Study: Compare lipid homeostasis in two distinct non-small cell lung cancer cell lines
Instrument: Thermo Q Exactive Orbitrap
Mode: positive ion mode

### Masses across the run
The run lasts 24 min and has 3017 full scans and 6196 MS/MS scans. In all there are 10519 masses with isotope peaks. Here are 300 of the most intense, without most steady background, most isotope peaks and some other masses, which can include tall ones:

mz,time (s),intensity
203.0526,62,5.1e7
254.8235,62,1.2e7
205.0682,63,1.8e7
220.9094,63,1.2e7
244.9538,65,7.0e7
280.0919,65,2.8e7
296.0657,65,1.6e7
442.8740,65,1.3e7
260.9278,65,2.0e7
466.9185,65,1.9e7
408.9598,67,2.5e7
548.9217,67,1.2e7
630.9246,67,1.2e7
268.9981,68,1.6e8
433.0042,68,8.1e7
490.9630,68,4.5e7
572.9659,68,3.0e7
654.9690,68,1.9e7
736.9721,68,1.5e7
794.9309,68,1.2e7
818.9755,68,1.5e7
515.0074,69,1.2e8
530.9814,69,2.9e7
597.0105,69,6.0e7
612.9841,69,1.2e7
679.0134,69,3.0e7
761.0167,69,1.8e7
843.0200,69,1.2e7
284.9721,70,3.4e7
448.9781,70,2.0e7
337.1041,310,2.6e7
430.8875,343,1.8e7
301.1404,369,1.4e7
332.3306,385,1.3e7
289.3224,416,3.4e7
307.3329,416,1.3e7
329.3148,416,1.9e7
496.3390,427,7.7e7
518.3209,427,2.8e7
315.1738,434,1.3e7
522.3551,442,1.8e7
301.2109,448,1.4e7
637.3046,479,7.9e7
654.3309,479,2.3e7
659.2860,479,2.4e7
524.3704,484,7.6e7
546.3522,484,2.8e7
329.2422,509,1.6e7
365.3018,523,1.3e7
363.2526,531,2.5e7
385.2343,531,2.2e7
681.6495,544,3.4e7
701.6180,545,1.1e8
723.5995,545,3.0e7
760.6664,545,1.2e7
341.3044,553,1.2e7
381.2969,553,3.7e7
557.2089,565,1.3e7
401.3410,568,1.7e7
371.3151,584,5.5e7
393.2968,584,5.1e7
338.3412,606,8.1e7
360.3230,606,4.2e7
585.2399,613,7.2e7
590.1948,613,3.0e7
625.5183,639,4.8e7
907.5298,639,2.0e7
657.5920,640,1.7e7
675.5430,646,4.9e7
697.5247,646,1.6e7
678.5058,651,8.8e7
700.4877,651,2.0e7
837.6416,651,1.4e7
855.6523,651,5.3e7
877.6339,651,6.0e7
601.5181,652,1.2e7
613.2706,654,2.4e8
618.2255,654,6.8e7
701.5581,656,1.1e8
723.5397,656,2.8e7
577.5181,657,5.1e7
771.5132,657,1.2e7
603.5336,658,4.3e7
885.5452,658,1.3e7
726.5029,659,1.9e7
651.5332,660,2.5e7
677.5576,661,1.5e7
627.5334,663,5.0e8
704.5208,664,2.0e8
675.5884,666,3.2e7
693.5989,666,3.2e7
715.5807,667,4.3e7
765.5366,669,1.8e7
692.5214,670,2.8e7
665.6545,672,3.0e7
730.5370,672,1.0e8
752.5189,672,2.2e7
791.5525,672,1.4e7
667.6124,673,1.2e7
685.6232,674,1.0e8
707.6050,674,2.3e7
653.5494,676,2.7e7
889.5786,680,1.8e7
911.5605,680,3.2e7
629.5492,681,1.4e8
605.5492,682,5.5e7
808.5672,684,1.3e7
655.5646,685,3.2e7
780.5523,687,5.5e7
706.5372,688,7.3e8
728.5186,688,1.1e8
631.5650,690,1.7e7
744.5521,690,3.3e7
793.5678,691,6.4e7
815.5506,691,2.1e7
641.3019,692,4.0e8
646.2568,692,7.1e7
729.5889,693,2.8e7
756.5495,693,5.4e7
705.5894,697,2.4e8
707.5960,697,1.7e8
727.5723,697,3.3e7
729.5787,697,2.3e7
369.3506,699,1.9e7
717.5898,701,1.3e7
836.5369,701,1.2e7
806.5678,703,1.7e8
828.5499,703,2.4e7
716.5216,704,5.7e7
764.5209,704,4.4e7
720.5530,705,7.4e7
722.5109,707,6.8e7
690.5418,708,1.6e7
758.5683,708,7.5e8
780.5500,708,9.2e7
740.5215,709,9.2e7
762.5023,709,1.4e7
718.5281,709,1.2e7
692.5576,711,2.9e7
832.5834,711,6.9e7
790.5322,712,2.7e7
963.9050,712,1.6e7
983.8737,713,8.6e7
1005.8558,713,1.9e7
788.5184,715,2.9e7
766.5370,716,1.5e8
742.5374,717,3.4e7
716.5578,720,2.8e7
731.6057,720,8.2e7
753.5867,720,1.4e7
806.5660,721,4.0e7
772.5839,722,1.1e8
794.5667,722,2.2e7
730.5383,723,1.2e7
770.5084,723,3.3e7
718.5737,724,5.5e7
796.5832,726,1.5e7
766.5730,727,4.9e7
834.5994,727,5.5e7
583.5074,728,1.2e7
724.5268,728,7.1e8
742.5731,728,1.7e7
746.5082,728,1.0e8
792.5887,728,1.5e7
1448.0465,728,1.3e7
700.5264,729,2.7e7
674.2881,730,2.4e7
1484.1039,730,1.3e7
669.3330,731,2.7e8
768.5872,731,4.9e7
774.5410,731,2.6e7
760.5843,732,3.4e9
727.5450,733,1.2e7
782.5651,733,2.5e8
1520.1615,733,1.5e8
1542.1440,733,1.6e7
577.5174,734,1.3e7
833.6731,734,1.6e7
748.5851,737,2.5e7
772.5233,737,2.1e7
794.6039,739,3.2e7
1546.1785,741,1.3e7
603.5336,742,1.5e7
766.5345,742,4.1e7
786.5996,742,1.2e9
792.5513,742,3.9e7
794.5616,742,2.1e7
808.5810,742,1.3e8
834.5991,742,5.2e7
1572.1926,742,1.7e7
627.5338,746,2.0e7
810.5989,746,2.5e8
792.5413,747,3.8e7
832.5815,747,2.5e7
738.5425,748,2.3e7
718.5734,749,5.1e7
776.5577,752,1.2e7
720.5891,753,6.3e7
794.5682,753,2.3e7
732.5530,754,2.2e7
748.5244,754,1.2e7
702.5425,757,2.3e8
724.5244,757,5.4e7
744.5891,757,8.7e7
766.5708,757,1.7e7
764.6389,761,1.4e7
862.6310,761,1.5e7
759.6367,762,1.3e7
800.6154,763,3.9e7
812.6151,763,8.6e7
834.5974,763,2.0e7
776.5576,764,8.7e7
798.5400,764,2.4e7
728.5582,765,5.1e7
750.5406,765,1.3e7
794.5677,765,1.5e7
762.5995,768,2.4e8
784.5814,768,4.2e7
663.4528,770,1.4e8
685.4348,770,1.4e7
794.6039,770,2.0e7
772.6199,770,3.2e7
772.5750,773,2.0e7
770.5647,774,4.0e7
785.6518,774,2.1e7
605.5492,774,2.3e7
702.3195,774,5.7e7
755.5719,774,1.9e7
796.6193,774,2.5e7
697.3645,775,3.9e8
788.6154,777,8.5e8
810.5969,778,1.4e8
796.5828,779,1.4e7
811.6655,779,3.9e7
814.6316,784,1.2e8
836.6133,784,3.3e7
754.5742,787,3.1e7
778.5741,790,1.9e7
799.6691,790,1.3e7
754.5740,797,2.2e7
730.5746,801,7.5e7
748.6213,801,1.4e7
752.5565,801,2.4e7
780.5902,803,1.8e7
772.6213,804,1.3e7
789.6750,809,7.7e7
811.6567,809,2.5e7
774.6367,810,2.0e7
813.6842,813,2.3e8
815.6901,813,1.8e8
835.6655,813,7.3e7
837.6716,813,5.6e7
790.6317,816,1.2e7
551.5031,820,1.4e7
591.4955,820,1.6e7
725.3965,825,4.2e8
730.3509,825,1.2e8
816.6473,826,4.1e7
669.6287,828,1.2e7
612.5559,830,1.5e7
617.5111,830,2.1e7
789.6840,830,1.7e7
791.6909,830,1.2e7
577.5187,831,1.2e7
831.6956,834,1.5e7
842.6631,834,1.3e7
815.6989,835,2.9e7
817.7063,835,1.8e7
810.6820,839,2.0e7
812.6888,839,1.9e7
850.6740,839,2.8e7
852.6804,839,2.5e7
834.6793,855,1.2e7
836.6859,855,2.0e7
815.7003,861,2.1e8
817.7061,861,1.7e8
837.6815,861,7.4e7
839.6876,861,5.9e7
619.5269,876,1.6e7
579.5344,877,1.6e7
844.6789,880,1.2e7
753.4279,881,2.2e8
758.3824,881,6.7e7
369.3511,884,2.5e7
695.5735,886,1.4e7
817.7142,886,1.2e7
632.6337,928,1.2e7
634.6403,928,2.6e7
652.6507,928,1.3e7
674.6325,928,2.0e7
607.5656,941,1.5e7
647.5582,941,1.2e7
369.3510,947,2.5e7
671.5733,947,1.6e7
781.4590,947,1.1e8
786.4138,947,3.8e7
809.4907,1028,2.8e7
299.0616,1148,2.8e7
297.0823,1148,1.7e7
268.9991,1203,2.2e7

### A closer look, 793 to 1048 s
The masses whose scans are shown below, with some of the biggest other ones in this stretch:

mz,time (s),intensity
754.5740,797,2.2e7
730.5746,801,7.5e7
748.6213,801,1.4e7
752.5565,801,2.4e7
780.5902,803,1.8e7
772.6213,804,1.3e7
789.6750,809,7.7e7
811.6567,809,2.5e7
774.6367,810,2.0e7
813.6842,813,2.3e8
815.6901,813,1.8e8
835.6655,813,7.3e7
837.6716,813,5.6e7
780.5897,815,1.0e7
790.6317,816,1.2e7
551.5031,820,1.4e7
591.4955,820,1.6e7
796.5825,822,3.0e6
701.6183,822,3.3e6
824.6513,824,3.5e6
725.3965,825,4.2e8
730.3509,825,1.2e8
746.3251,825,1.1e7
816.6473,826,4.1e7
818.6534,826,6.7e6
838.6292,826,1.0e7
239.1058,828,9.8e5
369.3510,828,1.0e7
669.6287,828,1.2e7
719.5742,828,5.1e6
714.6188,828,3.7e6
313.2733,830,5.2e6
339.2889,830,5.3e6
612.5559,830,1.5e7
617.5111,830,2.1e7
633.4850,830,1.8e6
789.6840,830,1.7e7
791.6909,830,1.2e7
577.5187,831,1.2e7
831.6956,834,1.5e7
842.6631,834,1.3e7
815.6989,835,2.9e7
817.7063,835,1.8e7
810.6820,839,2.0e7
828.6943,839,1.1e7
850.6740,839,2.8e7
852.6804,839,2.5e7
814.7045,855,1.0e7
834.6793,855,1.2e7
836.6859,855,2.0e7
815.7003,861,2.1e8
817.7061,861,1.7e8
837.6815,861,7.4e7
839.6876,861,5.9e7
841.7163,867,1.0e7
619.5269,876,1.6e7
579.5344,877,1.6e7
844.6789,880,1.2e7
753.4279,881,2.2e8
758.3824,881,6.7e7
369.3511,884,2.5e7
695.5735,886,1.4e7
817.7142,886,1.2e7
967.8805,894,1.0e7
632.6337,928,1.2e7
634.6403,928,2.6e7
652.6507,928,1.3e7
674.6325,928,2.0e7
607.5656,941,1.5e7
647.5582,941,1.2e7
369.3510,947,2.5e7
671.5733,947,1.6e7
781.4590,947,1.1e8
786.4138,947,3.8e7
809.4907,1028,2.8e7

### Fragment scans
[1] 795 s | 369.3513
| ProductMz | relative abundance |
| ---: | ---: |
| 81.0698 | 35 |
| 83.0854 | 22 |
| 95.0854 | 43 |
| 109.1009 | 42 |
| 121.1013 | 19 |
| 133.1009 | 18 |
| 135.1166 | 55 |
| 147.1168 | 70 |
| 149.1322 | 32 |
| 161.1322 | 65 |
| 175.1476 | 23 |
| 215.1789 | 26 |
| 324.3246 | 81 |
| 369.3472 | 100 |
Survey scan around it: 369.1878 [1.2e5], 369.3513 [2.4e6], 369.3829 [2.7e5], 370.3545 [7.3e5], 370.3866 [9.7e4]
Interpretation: Low-mass fragments fit 161.1322 C12H17+, 149.1322 C11H17+, 147.1168 C11H15+, 135.1166 C10H15+, 133.1009 C10H13+, 121.1013 C9H13+, 109.1009 C8H13+, 95.0854 C7H11+, 83.0854 C6H11+, 81.0698 C6H9+.

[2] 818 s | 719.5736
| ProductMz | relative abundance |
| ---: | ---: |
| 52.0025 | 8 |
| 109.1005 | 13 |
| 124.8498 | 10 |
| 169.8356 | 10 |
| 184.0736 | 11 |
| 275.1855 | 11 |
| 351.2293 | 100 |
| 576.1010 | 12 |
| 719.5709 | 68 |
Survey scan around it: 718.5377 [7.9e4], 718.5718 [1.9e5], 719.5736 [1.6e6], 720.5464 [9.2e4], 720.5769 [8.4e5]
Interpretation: Likely the lipid CE 22:6 (C49H76O2, [M+Na]+). This ion alone may not settle the call.
Annotated peaks: 109.1005 C8H13+; 351.2293 C22H32NaO2+; 719.5709 precursor

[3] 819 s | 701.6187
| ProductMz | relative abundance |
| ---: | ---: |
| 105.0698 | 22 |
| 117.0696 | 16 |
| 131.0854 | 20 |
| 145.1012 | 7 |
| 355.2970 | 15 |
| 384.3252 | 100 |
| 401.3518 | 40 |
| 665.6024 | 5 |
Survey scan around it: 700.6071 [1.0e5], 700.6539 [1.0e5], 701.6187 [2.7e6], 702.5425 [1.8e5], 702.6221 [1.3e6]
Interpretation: Tentative composition C44H81N2O4+. Class: Fatty Acyls.
Annotated peaks: 105.0698 C8H9+; 117.0696 C9H9+; 131.0854 C10H11+; 145.1012 C11H13+; 384.3252 C26H42NO+; 401.3518 C26H45N2O+
Possible structures for C44H80N2O4 [M+H]+ (probability): CCCCCCC(O)CCCCCCCCCCC(=O)NCc1cccc(CNC(=O)CCCCCCCCCCC(O)CCCCCC)c1 (47%); none of these (53%)

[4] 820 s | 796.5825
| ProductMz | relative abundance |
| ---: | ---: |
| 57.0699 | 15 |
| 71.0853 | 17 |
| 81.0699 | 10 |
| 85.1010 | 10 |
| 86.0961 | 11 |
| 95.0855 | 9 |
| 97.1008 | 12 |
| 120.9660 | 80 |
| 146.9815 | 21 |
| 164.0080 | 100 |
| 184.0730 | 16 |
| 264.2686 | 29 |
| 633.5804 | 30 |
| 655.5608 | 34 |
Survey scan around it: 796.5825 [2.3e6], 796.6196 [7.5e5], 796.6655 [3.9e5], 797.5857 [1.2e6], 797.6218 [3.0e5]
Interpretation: Tentative composition C43H84NNaO8P+. Class: Glycerophospholipids.
Annotated peaks: 57.0699 C4H9+; 71.0853 C5H11+; 81.0699 C6H9+; 85.1010 C6H13+; 86.0961 C5H12N+; 95.0855 C7H11+; 97.1008 C7H13+; 146.9815 C2H5NaO4P+; 164.0080 C2H8NNaO4P+; 264.2686 C18H34N+; 655.5608 C41H76NaO4+

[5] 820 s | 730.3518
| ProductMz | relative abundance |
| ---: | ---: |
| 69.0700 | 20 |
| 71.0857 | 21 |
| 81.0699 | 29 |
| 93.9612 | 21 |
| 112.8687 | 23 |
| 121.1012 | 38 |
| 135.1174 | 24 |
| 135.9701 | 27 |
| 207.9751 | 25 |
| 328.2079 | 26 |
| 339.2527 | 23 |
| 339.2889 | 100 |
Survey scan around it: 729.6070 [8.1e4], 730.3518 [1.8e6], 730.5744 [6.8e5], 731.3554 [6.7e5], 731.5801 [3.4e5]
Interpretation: Low-mass fragments fit 121.1012 C9H13+, 81.0699 C6H9+, 71.0857 C5H11+, 69.0700 C5H9+.

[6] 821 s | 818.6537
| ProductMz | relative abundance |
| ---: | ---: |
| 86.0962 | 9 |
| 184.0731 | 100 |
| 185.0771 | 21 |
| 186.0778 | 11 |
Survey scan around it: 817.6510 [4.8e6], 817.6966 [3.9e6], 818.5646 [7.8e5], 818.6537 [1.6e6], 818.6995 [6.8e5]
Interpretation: Likely the lipid PC 38:1 (C46H90NO8P, [M+H]+). The selected precursor is its M+2 isotope peak.

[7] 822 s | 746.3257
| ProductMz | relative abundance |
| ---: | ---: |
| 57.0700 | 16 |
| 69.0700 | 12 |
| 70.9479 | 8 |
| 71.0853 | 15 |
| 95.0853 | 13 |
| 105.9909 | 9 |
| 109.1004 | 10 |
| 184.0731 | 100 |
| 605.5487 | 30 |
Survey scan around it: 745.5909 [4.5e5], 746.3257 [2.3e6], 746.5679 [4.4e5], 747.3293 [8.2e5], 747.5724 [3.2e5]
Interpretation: Low-mass fragments fit 109.1004 C8H13+, 95.0853 C7H11+, 71.0853 C5H11+, 69.0700 C5H9+, 57.0700 C4H9+.

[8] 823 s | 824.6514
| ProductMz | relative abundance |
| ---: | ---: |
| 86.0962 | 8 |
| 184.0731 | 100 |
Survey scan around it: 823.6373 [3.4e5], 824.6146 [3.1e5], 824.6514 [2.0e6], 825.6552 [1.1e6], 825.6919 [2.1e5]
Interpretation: Lipid: PC O-40:4 (C48H90NO7P, [M+H]+).
Annotated peaks: 86.0962 C5H12N+; 184.0731 C5H15NO4P+

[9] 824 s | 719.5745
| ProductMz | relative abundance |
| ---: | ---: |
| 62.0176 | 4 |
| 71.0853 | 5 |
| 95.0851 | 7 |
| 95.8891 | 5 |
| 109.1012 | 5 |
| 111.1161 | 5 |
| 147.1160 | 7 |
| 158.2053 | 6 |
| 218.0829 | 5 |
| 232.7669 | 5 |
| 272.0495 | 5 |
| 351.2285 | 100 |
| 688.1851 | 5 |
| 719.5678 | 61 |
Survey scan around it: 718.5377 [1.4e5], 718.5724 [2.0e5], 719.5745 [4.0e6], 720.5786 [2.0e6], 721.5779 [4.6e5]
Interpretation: Low-mass fragments fit 147.1160 C11H15+, 111.1161 C8H15+, 109.1012 C8H13+, 95.0851 C7H11+, 71.0853 C5H11+. Ranked ion formulas (unconfirmed): C39H79N2O9+, score 0.14.

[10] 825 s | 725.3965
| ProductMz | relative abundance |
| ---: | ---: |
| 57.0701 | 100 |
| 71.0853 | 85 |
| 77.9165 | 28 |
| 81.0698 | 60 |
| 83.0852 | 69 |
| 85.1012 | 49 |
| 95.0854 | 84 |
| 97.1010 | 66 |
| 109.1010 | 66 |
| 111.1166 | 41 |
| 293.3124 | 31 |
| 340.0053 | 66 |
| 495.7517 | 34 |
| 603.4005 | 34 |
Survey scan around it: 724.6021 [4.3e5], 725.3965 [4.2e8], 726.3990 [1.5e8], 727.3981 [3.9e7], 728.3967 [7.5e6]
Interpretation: Low-mass fragments fit 111.1166 C8H15+, 109.1010 C8H13+, 97.1010 C7H13+, 95.0854 C7H11+, 85.1012 C6H13+, 83.0852 C6H11+, 81.0698 C6H9+, 71.0853 C5H11+, 57.0701 C4H9+. Ranked ion formulas (unconfirmed): C34H61O16+, score 0.17.

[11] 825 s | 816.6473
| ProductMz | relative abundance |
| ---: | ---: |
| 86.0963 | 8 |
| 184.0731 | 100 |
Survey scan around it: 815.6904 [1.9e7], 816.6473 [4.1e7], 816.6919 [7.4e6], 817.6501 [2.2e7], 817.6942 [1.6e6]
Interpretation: Lipid: PC 38:1 (C46H90NO8P, [M+H]+). Only the total of carbons and double bonds is known.
Annotated peaks: 86.0963 C5H12N+; 184.0731 C5H15NO4P+

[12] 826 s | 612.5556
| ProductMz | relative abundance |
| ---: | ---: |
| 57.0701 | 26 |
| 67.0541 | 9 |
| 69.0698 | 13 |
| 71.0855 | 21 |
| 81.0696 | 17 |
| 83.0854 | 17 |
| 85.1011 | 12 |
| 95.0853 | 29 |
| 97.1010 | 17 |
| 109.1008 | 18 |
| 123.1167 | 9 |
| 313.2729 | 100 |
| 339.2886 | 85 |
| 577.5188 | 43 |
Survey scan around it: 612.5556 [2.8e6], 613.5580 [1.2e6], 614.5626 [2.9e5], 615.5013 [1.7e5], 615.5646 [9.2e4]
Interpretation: diacylglycerol; DG 16:0_18:1; C37H70O5; [M+NH4]+. Double-bond positions are not determined.
Annotated peaks: 57.0701 C4H9+; 67.0541 C5H7+; 69.0698 C5H9+; 71.0855 C5H11+; 81.0696 C6H9+; 83.0854 C6H11+; 85.1011 C6H13+; 95.0853 C7H11+; 97.1010 C7H13+; 109.1008 C8H13+; 123.1167 C9H15+; 313.2729 C19H37O3+; 339.2886 C21H39O3+; 577.5188 C37H69O4+ (H2O + NH3 lost)

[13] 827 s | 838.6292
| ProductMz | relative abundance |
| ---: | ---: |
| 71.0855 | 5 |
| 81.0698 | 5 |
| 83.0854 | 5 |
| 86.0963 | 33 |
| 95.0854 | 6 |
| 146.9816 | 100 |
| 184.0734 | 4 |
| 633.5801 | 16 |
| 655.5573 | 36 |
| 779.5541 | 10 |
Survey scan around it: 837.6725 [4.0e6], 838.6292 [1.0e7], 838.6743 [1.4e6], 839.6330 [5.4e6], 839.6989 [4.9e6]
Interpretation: Elutes with scan 11, and the two masses fit one molecule, C46H90NO8P, as [M+H]+ there and [M+Na]+ here. [M+Na]+ of PC 38:1, C46H90NO8P. This ion alone may not settle the call.
Annotated peaks: 71.0855 C5H11+; 81.0698 C6H9+; 83.0854 C6H11+; 86.0963 C5H12N+; 95.0854 C7H11+; 146.9816 C2H5NaO4P+; 779.5541 C43H81NaO8P+ (C3H9N lost)

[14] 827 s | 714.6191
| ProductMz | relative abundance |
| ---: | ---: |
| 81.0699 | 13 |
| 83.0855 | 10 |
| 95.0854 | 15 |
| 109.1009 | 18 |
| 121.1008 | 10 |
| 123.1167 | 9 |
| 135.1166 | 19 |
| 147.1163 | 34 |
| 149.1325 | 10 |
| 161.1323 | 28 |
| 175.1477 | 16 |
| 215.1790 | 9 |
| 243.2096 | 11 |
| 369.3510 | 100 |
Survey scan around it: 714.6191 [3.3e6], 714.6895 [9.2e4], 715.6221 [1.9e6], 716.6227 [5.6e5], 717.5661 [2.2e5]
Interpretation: Comes out with scan 2, and together they fit one molecule, C49H76O2, as [M+Na]+ there and [M+NH4]+ here. Lipid: CE 22:6 (C49H76O2, [M+NH4]+).
Annotated peaks: 81.0699 C6H9+; 83.0855 C6H11+; 95.0854 C7H11+; 109.1009 C8H13+; 121.1008 C9H13+; 123.1167 C9H15+; 135.1166 C10H15+; 147.1163 C11H15+; 149.1325 C11H17+; 161.1323 C12H17+; 175.1477 C13H19+; 215.1790 C16H23+; 243.2096 C18H27+; 369.3510 C27H45+

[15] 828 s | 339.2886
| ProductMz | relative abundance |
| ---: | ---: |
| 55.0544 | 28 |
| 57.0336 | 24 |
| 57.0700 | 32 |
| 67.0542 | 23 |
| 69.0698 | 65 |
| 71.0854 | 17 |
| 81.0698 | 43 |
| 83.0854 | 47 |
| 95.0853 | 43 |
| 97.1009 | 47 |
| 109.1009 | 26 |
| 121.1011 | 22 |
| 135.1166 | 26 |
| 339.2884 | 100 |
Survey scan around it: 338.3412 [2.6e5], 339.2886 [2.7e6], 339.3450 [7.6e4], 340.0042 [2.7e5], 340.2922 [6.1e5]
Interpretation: Elutes with scan 12, which has this ion among its fragments, so it may be a piece broken off in the ion source. From this scan alone: Composition C21H39O3+; not identified further. Class: Glycerolipids.
Annotated peaks: 55.0544 C4H7+; 57.0336 C3H5O+; 57.0700 C4H9+; 67.0542 C5H7+; 69.0698 C5H9+; 71.0854 C5H11+; 81.0698 C6H9+; 83.0854 C6H11+; 95.0853 C7H11+; 97.1009 C7H13+; 109.1009 C8H13+; 121.1011 C9H13+; 135.1166 C10H15+; 339.2884 precursor

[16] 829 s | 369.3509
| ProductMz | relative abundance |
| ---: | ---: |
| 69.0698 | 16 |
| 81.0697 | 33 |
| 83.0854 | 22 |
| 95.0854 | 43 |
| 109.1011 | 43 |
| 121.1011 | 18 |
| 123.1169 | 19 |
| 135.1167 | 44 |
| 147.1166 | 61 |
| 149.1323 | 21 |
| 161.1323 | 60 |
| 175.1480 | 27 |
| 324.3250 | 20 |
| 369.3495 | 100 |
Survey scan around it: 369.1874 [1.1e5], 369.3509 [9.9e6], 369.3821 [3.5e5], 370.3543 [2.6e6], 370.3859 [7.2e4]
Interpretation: Composition C27H45+; not identified further.
Annotated peaks: 69.0698 C5H9+; 81.0697 C6H9+; 83.0854 C6H11+; 95.0854 C7H11+; 109.1011 C8H13+; 121.1011 C9H13+; 123.1169 C9H15+; 135.1167 C10H15+; 147.1166 C11H15+; 149.1323 C11H17+; 161.1323 C12H17+; 175.1480 C13H19+; 369.3495 precursor

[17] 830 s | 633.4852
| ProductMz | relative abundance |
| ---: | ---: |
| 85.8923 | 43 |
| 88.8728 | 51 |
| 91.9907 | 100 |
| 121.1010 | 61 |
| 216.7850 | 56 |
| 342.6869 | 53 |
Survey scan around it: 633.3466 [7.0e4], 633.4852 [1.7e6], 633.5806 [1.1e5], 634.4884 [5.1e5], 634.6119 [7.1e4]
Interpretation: Appears at about the same time as scan 12, and together they fit one molecule, C37H70O5, as [M+NH4]+ there and [M+K]+ here. The ion is then C37H70KO5+.

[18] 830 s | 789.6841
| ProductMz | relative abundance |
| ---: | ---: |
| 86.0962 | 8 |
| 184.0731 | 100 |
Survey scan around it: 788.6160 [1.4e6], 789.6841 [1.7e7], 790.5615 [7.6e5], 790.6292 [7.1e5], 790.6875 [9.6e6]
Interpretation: Fragments are those of a sphingomyelin. Mass fits SM 40:0;O2, C45H93N2O6P, as [M+H]+. Only the total of carbons and double bonds is known.
Annotated peaks: 86.0962 C5H12N+; 184.0731 C5H15NO4P+

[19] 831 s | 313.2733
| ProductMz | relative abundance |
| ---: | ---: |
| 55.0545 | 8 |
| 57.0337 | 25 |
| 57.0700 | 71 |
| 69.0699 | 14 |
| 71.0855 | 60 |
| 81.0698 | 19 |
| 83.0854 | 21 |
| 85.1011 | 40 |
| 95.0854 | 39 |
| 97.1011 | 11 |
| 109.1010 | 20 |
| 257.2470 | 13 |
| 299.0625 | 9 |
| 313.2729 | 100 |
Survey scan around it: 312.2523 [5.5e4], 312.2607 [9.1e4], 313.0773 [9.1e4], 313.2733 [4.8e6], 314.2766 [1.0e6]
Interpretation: Comes out with scan 12, whose fragments include this mass, so it may be a piece broken off in the ion source. Without that clue: Composition C19H37O3+; not identified further. Class: Glycerolipids. Possibly formed in the source.
Annotated peaks: 55.0545 C4H7+; 57.0337 C3H5O+; 57.0700 C4H9+; 69.0699 C5H9+; 71.0855 C5H11+; 81.0698 C6H9+; 83.0854 C6H11+; 85.1011 C6H13+; 95.0854 C7H11+; 97.1011 C7H13+; 109.1010 C8H13+; 257.2470 C16H33O2+ (C3H4O lost); 313.2729 precursor

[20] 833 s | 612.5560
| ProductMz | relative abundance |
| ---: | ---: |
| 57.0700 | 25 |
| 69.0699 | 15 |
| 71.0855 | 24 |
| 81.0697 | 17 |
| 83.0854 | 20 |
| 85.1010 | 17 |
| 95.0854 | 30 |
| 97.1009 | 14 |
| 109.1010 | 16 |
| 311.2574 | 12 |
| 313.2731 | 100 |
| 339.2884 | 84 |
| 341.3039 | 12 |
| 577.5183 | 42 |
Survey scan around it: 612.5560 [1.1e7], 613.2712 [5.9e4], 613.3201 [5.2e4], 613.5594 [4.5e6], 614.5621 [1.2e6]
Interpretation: Fragments are those of a diacylglycerol. Mass fits DG 16:0_18:1, C37H70O5, as [M+NH4]+. Chain lengths come from the fragments; sn-positions and double-bond positions are open.
Annotated peaks: 57.0700 C4H9+; 69.0699 C5H9+; 71.0855 C5H11+; 81.0697 C6H9+; 83.0854 C6H11+; 85.1010 C6H13+; 95.0854 C7H11+; 97.1009 C7H13+; 109.1010 C8H13+; 311.2574 C19H35O3+; 313.2731 C19H37O3+; 339.2884 C21H39O3+; 341.3039 C21H41O3+; 577.5183 C37H69O4+ (H2O + NH3 lost)

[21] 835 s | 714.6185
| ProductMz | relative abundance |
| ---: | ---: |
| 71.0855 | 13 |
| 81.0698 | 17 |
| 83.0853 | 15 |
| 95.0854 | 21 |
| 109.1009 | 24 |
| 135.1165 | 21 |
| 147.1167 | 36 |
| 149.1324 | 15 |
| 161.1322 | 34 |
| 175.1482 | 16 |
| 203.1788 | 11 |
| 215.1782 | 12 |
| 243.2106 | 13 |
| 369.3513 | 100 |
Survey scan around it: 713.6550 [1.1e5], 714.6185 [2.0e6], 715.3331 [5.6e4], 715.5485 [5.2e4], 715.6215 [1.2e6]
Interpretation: This mass peaks at the same time as that of scan 2, and the two masses fit one molecule, C49H76O2, as [M+Na]+ there and [M+NH4]+ here. Lipid: CE 22:6 (C49H76O2, [M+NH4]+).
Annotated peaks: 71.0855 C5H11+; 81.0698 C6H9+; 83.0853 C6H11+; 95.0854 C7H11+; 109.1009 C8H13+; 135.1165 C10H15+; 147.1167 C11H15+; 149.1324 C11H17+; 161.1322 C12H17+; 175.1482 C13H19+; 203.1788 C15H23+; 215.1782 C16H23+; 243.2106 C18H27+; 369.3513 C27H45+

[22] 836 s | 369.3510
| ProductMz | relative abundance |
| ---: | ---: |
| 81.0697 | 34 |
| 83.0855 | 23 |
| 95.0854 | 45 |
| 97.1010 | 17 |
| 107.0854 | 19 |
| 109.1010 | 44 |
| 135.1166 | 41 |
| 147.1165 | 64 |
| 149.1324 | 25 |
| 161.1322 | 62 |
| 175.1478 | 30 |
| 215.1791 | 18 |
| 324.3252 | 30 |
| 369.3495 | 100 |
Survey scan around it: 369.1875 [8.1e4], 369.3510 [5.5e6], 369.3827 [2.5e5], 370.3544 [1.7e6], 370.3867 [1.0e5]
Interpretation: Composition C27H45+; not identified further. Possibly formed in the source.
Annotated peaks: 81.0697 C6H9+; 83.0855 C6H11+; 95.0854 C7H11+; 97.1010 C7H13+; 107.0854 C8H11+; 109.1010 C8H13+; 135.1166 C10H15+; 147.1165 C11H15+; 149.1324 C11H17+; 161.1322 C12H17+; 175.1478 C13H19+; 215.1791 C16H23+; 369.3495 precursor

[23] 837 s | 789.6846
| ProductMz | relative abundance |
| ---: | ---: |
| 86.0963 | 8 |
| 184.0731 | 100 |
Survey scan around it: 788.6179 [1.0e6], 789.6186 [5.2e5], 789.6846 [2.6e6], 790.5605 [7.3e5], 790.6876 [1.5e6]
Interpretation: [M+H]+ of SM 40:0;O2, C45H93N2O6P (rule-based lipid annotation).
Annotated peaks: 86.0963 C5H12N+; 184.0731 C5H15NO4P+

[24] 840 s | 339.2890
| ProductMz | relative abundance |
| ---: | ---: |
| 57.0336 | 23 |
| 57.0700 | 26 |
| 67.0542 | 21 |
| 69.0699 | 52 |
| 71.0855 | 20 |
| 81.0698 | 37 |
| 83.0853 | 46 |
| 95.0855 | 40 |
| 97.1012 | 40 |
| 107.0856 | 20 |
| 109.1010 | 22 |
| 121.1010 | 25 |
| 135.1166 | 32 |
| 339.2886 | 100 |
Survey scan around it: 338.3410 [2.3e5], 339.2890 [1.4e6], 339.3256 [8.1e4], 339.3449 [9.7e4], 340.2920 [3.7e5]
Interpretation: This mass peaks at the same time as that of scan 12, whose fragments include this mass, so it may be a piece broken off in the ion source. From this scan alone: Composition C21H39O3+; not identified further. Class: Glycerolipids. Possibly formed in the source.
Annotated peaks: 57.0336 C3H5O+; 57.0700 C4H9+; 67.0542 C5H7+; 69.0699 C5H9+; 71.0855 C5H11+; 81.0698 C6H9+; 83.0853 C6H11+; 95.0855 C7H11+; 97.1012 C7H13+; 107.0856 C8H11+; 109.1010 C8H13+; 121.1010 C9H13+; 135.1166 C10H15+; 339.2886 precursor

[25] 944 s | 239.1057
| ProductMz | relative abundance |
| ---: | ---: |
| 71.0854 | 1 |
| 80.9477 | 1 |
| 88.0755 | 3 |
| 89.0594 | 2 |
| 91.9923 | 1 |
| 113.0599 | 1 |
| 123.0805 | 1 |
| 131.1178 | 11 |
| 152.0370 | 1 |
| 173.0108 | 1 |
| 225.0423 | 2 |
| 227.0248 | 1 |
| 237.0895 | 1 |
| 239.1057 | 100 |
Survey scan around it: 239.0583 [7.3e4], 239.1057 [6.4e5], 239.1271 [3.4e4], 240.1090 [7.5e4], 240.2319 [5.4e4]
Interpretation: C8H18N2O4S, seen as [M+H]+; assigned to 4-(2-Hydroxyethyl)-1-piperazineethanesulfonic acid, O=S(=O)(O)CCN1CCN(CCO)CC1. Class: Diazinanes.
Annotated peaks: 71.0854 C5H11+; 88.0755 C4H10NO+; 89.0594 C4H9O2+; 113.0599 C6H9O2+; 123.0805 C8H11O+; 131.1178 C6H15N2O+ (piece *N1CCN(CCO)CC1); 152.0370 C4H10NO3S+ (C4H9NO lost); 239.1057 precursor
Possible structures for C8H18N2O4S [M+H]+ (probability): 4-(2-Hydroxyethyl)-1-piperazineethanesulfonic acid, O=S(=O)(O)CCN1CCN(CCO)CC1 (94%); none of these (6%)

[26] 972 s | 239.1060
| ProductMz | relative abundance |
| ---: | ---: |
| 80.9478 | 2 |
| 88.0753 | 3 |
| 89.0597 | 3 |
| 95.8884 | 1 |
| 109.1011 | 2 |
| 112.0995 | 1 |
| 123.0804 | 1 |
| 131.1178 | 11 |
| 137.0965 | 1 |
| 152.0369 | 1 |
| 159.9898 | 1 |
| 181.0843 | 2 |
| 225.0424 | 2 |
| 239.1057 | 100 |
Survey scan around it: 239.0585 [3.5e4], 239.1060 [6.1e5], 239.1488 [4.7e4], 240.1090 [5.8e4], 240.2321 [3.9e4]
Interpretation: C8H18N2O4S, seen as [M+H]+; assigned to 4-(2-Hydroxyethyl)-1-piperazineethanesulfonic acid, O=S(=O)(O)CCN1CCN(CCO)CC1. Class: Diazinanes.
Annotated peaks: 88.0753 C4H10NO+; 89.0597 C4H9O2+; 109.1011 C8H13+; 123.0804 C8H11O+; 131.1178 C6H15N2O+ (piece *N1CCN(CCO)CC1); 152.0369 C4H10NO3S+ (C4H9NO lost); 239.1057 precursor
Possible structures for C8H18N2O4S [M+H]+ (probability): 4-(2-Hydroxyethyl)-1-piperazineethanesulfonic acid, O=S(=O)(O)CCN1CCN(CCO)CC1 (95%); none of these (5%)

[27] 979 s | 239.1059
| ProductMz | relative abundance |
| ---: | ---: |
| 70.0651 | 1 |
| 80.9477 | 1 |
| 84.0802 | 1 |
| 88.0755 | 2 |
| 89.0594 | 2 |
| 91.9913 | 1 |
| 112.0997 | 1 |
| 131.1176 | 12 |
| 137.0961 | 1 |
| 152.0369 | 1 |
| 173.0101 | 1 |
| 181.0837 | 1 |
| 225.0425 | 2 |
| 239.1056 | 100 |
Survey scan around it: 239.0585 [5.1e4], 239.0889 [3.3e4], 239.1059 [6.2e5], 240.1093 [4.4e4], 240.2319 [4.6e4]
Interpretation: C8H18N2O4S, seen as [M+H]+; assigned to 4-(2-Hydroxyethyl)-1-piperazineethanesulfonic acid, O=S(=O)(O)CCN1CCN(CCO)CC1. Class: Diazinanes.
Annotated peaks: 70.0651 C4H8N+; 84.0802 C5H10N+; 88.0755 C4H10NO+; 89.0594 C4H9O2+; 131.1176 C6H15N2O+ (piece *N1CCN(CCO)CC1); 152.0369 C4H10NO3S+ (C4H9NO lost); 239.1056 precursor
Possible structures for C8H18N2O4S [M+H]+ (probability): 4-(2-Hydroxyethyl)-1-piperazineethanesulfonic acid, O=S(=O)(O)CCN1CCN(CCO)CC1 (95%); none of these (5%)

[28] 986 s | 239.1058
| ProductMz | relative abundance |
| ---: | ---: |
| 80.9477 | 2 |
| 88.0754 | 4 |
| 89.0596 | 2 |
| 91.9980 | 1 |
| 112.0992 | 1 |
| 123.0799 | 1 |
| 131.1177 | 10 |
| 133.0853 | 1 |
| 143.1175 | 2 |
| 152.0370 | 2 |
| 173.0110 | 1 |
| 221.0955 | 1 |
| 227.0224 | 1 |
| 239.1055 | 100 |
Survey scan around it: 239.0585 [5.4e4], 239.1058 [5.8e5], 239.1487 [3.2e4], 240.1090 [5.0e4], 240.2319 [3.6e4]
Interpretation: C8H18N2O4S, seen as [M+H]+; assigned to 4-(2-Hydroxyethyl)-1-piperazineethanesulfonic acid, O=S(=O)(O)CCN1CCN(CCO)CC1.
Annotated peaks: 88.0754 C4H10NO+; 89.0596 C4H9O2+; 91.9980 CH2NO4+; 123.0799 C8H11O+; 131.1177 C6H15N2O+ (piece *N1CCN(CCO)CC1); 133.0853 C6H13O3+; 143.1175 C7H15N2O+ (piece *CN1CCN(CCO)CC1); 152.0370 C4H10NO3S+ (C4H9NO lost); 221.0955 C8H17N2O3S+ (H2O lost); 239.1055 precursor
Possible structures for C8H18N2O4S [M+H]+ (probability): 4-(2-Hydroxyethyl)-1-piperazineethanesulfonic acid, O=S(=O)(O)CCN1CCN(CCO)CC1 (95%); none of these (5%)

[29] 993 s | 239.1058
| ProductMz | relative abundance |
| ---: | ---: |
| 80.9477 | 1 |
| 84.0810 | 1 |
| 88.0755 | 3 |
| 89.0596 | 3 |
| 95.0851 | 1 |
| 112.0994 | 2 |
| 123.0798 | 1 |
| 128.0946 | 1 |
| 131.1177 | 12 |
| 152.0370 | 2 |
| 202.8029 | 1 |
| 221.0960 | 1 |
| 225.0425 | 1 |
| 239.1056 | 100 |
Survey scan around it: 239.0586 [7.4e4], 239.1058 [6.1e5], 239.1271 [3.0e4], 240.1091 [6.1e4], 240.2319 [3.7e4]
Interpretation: C8H18N2O4S, seen as [M+H]+; assigned to 4-(2-Hydroxyethyl)-1-piperazineethanesulfonic acid, O=S(=O)(O)CCN1CCN(CCO)CC1. Class: Diazinanes.
Annotated peaks: 84.0810 C5H10N+; 88.0755 C4H10NO+; 89.0596 C4H9O2+; 95.0851 C7H11+; 123.0798 C8H11O+; 131.1177 C6H15N2O+ (piece *N1CCN(CCO)CC1); 152.0370 C4H10NO3S+ (C4H9NO lost); 221.0960 C8H17N2O3S+ (H2O lost); 239.1056 precursor
Possible structures for C8H18N2O4S [M+H]+ (probability): 4-(2-Hydroxyethyl)-1-piperazineethanesulfonic acid, O=S(=O)(O)CCN1CCN(CCO)CC1 (97%); none of these (3%)

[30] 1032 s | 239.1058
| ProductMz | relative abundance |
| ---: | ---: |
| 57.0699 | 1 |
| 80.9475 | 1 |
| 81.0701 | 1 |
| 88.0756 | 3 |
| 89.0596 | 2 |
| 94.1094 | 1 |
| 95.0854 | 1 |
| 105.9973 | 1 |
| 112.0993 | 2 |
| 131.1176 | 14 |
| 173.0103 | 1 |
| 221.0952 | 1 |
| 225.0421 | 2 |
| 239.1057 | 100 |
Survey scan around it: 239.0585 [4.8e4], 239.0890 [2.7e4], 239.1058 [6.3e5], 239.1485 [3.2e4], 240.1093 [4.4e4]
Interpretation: C8H18N2O4S, seen as [M+H]+; assigned to 4-(2-Hydroxyethyl)-1-piperazineethanesulfonic acid, O=S(=O)(O)CCN1CCN(CCO)CC1. Class: Diazinanes.
Annotated peaks: 57.0699 C4H9+; 81.0701 C6H9+; 88.0756 C4H10NO+; 89.0596 C4H9O2+; 95.0854 C7H11+; 131.1176 C6H15N2O+ (piece *N1CCN(CCO)CC1); 221.0952 C8H17N2O3S+ (H2O lost); 239.1057 precursor
Possible structures for C8H18N2O4S [M+H]+ (probability): 4-(2-Hydroxyethyl)-1-piperazineethanesulfonic acid, O=S(=O)(O)CCN1CCN(CCO)CC1 (96%); none of these (4%)

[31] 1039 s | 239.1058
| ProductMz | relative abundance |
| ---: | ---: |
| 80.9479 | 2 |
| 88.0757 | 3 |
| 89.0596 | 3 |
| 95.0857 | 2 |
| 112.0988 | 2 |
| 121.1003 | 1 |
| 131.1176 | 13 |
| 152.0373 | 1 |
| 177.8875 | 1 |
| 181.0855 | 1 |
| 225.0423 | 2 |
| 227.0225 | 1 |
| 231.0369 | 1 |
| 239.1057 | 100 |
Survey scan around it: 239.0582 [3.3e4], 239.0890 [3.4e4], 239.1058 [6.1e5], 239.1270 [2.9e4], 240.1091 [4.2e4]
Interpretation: C8H18N2O4S, seen as [M+H]+; assigned to 4-(2-Hydroxyethyl)-1-piperazineethanesulfonic acid, O=S(=O)(O)CCN1CCN(CCO)CC1. Class: Diazinanes.
Annotated peaks: 88.0757 C4H10NO+; 89.0596 C4H9O2+; 95.0857 C7H11+; 131.1176 C6H15N2O+ (piece *N1CCN(CCO)CC1); 152.0373 C4H10NO3S+ (C4H9NO lost); 239.1057 precursor
Possible structures for C8H18N2O4S [M+H]+ (probability): 4-(2-Hydroxyethyl)-1-piperazineethanesulfonic acid, O=S(=O)(O)CCN1CCN(CCO)CC1 (96%); none of these (4%)

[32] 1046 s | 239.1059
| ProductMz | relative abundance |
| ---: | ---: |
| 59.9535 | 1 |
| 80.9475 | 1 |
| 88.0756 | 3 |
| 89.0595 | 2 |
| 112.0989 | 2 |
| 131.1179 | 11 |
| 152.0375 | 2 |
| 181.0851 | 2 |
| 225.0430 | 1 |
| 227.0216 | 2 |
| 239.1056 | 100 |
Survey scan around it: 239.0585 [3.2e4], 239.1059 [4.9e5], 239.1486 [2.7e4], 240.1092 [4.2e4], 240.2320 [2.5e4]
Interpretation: C8H18N2O4S, seen as [M+H]+; assigned to 4-(2-Hydroxyethyl)-1-piperazineethanesulfonic acid, O=S(=O)(O)CCN1CCN(CCO)CC1. Class: Diazinanes.
Annotated peaks: 88.0756 C4H10NO+; 89.0595 C4H9O2+; 131.1179 C6H15N2O+ (piece *N1CCN(CCO)CC1); 152.0375 C4H10NO3S+ (C4H9NO lost); 239.1056 precursor
Possible structures for C8H18N2O4S [M+H]+ (probability): 4-(2-Hydroxyethyl)-1-piperazineethanesulfonic acid, O=S(=O)(O)CCN1CCN(CCO)CC1 (98%); none of these (2%)

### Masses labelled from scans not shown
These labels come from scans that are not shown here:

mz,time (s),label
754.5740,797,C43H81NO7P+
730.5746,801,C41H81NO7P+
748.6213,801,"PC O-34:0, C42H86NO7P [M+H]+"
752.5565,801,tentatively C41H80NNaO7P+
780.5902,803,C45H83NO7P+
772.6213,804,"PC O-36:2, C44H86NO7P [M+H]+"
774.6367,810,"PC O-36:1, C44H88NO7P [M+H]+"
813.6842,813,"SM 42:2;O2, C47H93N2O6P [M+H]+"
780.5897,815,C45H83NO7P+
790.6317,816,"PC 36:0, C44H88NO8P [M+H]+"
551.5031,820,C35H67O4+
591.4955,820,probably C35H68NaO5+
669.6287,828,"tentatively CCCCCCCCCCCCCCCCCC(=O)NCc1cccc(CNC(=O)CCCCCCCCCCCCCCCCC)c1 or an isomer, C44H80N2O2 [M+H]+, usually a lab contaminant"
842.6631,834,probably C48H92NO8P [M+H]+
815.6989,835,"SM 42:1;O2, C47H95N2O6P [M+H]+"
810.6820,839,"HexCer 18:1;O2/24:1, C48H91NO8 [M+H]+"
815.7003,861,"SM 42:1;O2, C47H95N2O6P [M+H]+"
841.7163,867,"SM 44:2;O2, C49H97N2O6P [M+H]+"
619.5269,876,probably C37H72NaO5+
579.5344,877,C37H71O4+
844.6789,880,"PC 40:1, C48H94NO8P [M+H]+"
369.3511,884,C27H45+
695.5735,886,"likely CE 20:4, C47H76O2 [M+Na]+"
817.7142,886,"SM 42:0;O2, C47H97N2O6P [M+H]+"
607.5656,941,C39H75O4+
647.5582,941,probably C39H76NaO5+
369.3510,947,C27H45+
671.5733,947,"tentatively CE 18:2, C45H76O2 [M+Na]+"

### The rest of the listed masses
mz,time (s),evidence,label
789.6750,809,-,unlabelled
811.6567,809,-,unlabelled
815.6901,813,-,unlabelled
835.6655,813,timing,probably [M+Na]+ of the molecule that gives 813.6842 (SM 42:2;O2)
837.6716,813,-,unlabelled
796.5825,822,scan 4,tentatively C43H84NNaO8P+
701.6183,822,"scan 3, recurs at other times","tentatively C44H81N2O4+ (perhaps background, or a peak's tail)"
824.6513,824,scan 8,"PC O-40:4, C48H90NO7P [M+H]+"
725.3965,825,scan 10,unlabelled
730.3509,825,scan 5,unlabelled
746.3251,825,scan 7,unlabelled
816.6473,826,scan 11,"PC 38:1, C46H90NO8P [M+H]+"
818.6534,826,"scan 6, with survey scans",probably an isotope peak of 816.6473
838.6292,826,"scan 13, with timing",probably [M+Na]+ of the molecule that gives 816.6473 (PC 38:1)
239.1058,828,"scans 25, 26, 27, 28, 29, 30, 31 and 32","4-(2-Hydroxyethyl)-1-piperazineethanesulfonic acid, C8H18N2O4S [M+H]+, usually a lab contaminant"
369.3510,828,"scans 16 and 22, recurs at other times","C27H45+ (perhaps background, or a peak's tail)"
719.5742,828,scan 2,"likely CE 22:6, C49H76O2 [M+Na]+"
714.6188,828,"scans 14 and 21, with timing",probably [M+NH4]+ of the molecule that gives 719.5742 (likely CE 22:6)
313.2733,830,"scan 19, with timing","C19H37O3+, probably an in-source fragment of the molecule that gives 612.5559 (DG 16:0_18:1)"
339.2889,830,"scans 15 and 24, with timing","C21H39O3+, probably an in-source fragment of the molecule that gives 612.5559 (DG 16:0_18:1)"
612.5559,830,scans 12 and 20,"DG 16:0_18:1, C37H70O5 [M+NH4]+"
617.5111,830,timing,probably [M+Na]+ of the molecule that gives 612.5559 (DG 16:0_18:1)
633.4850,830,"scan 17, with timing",probably [M+K]+ of the molecule that gives 612.5559 (DG 16:0_18:1)
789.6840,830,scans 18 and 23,"SM 40:0;O2, C45H93N2O6P [M+H]+"
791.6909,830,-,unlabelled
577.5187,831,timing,probably [M+H-H2O]+ of the molecule that gives 612.5559 (DG 16:0_18:1)
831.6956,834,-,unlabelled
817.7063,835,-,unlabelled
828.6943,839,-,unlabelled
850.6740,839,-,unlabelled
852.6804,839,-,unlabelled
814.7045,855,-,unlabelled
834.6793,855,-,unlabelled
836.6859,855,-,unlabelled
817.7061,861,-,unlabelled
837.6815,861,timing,probably [M+Na]+ of the molecule that gives 815.7003 (SM 42:1;O2)
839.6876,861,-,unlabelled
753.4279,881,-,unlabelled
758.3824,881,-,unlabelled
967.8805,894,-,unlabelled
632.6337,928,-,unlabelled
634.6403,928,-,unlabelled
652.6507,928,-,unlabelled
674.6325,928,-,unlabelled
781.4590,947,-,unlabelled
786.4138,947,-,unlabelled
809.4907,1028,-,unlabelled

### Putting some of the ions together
- At 813 s, 2 masses probably come from one molecule, SM 42:2;O2 (C47H93N2O6P): 813.6842 [M+H]+ and 835.6655 [M+Na]+.
- At 826 s, 2 masses probably come from one molecule, PC 38:1 (C46H90NO8P): 816.6473 [M+H]+ and 838.6292 [M+Na]+.
- At 828 s, 2 masses probably come from one molecule, likely CE 22:6 (C49H76O2): 719.5742 [M+Na]+ and 714.6188 [M+NH4]+.
- At 830 s, 6 masses probably come from one molecule, DG 16:0_18:1 (C37H70O5): 612.5559 [M+NH4]+, 617.5111 [M+Na]+, 633.4850 [M+K]+, 577.5187 [M+H-H2O]+, 313.2733 fragment and 339.2889 fragment.
- At 861 s, 2 masses probably come from one molecule, SM 42:1;O2 (C47H95N2O6P): 815.7003 [M+H]+ and 837.6815 [M+Na]+.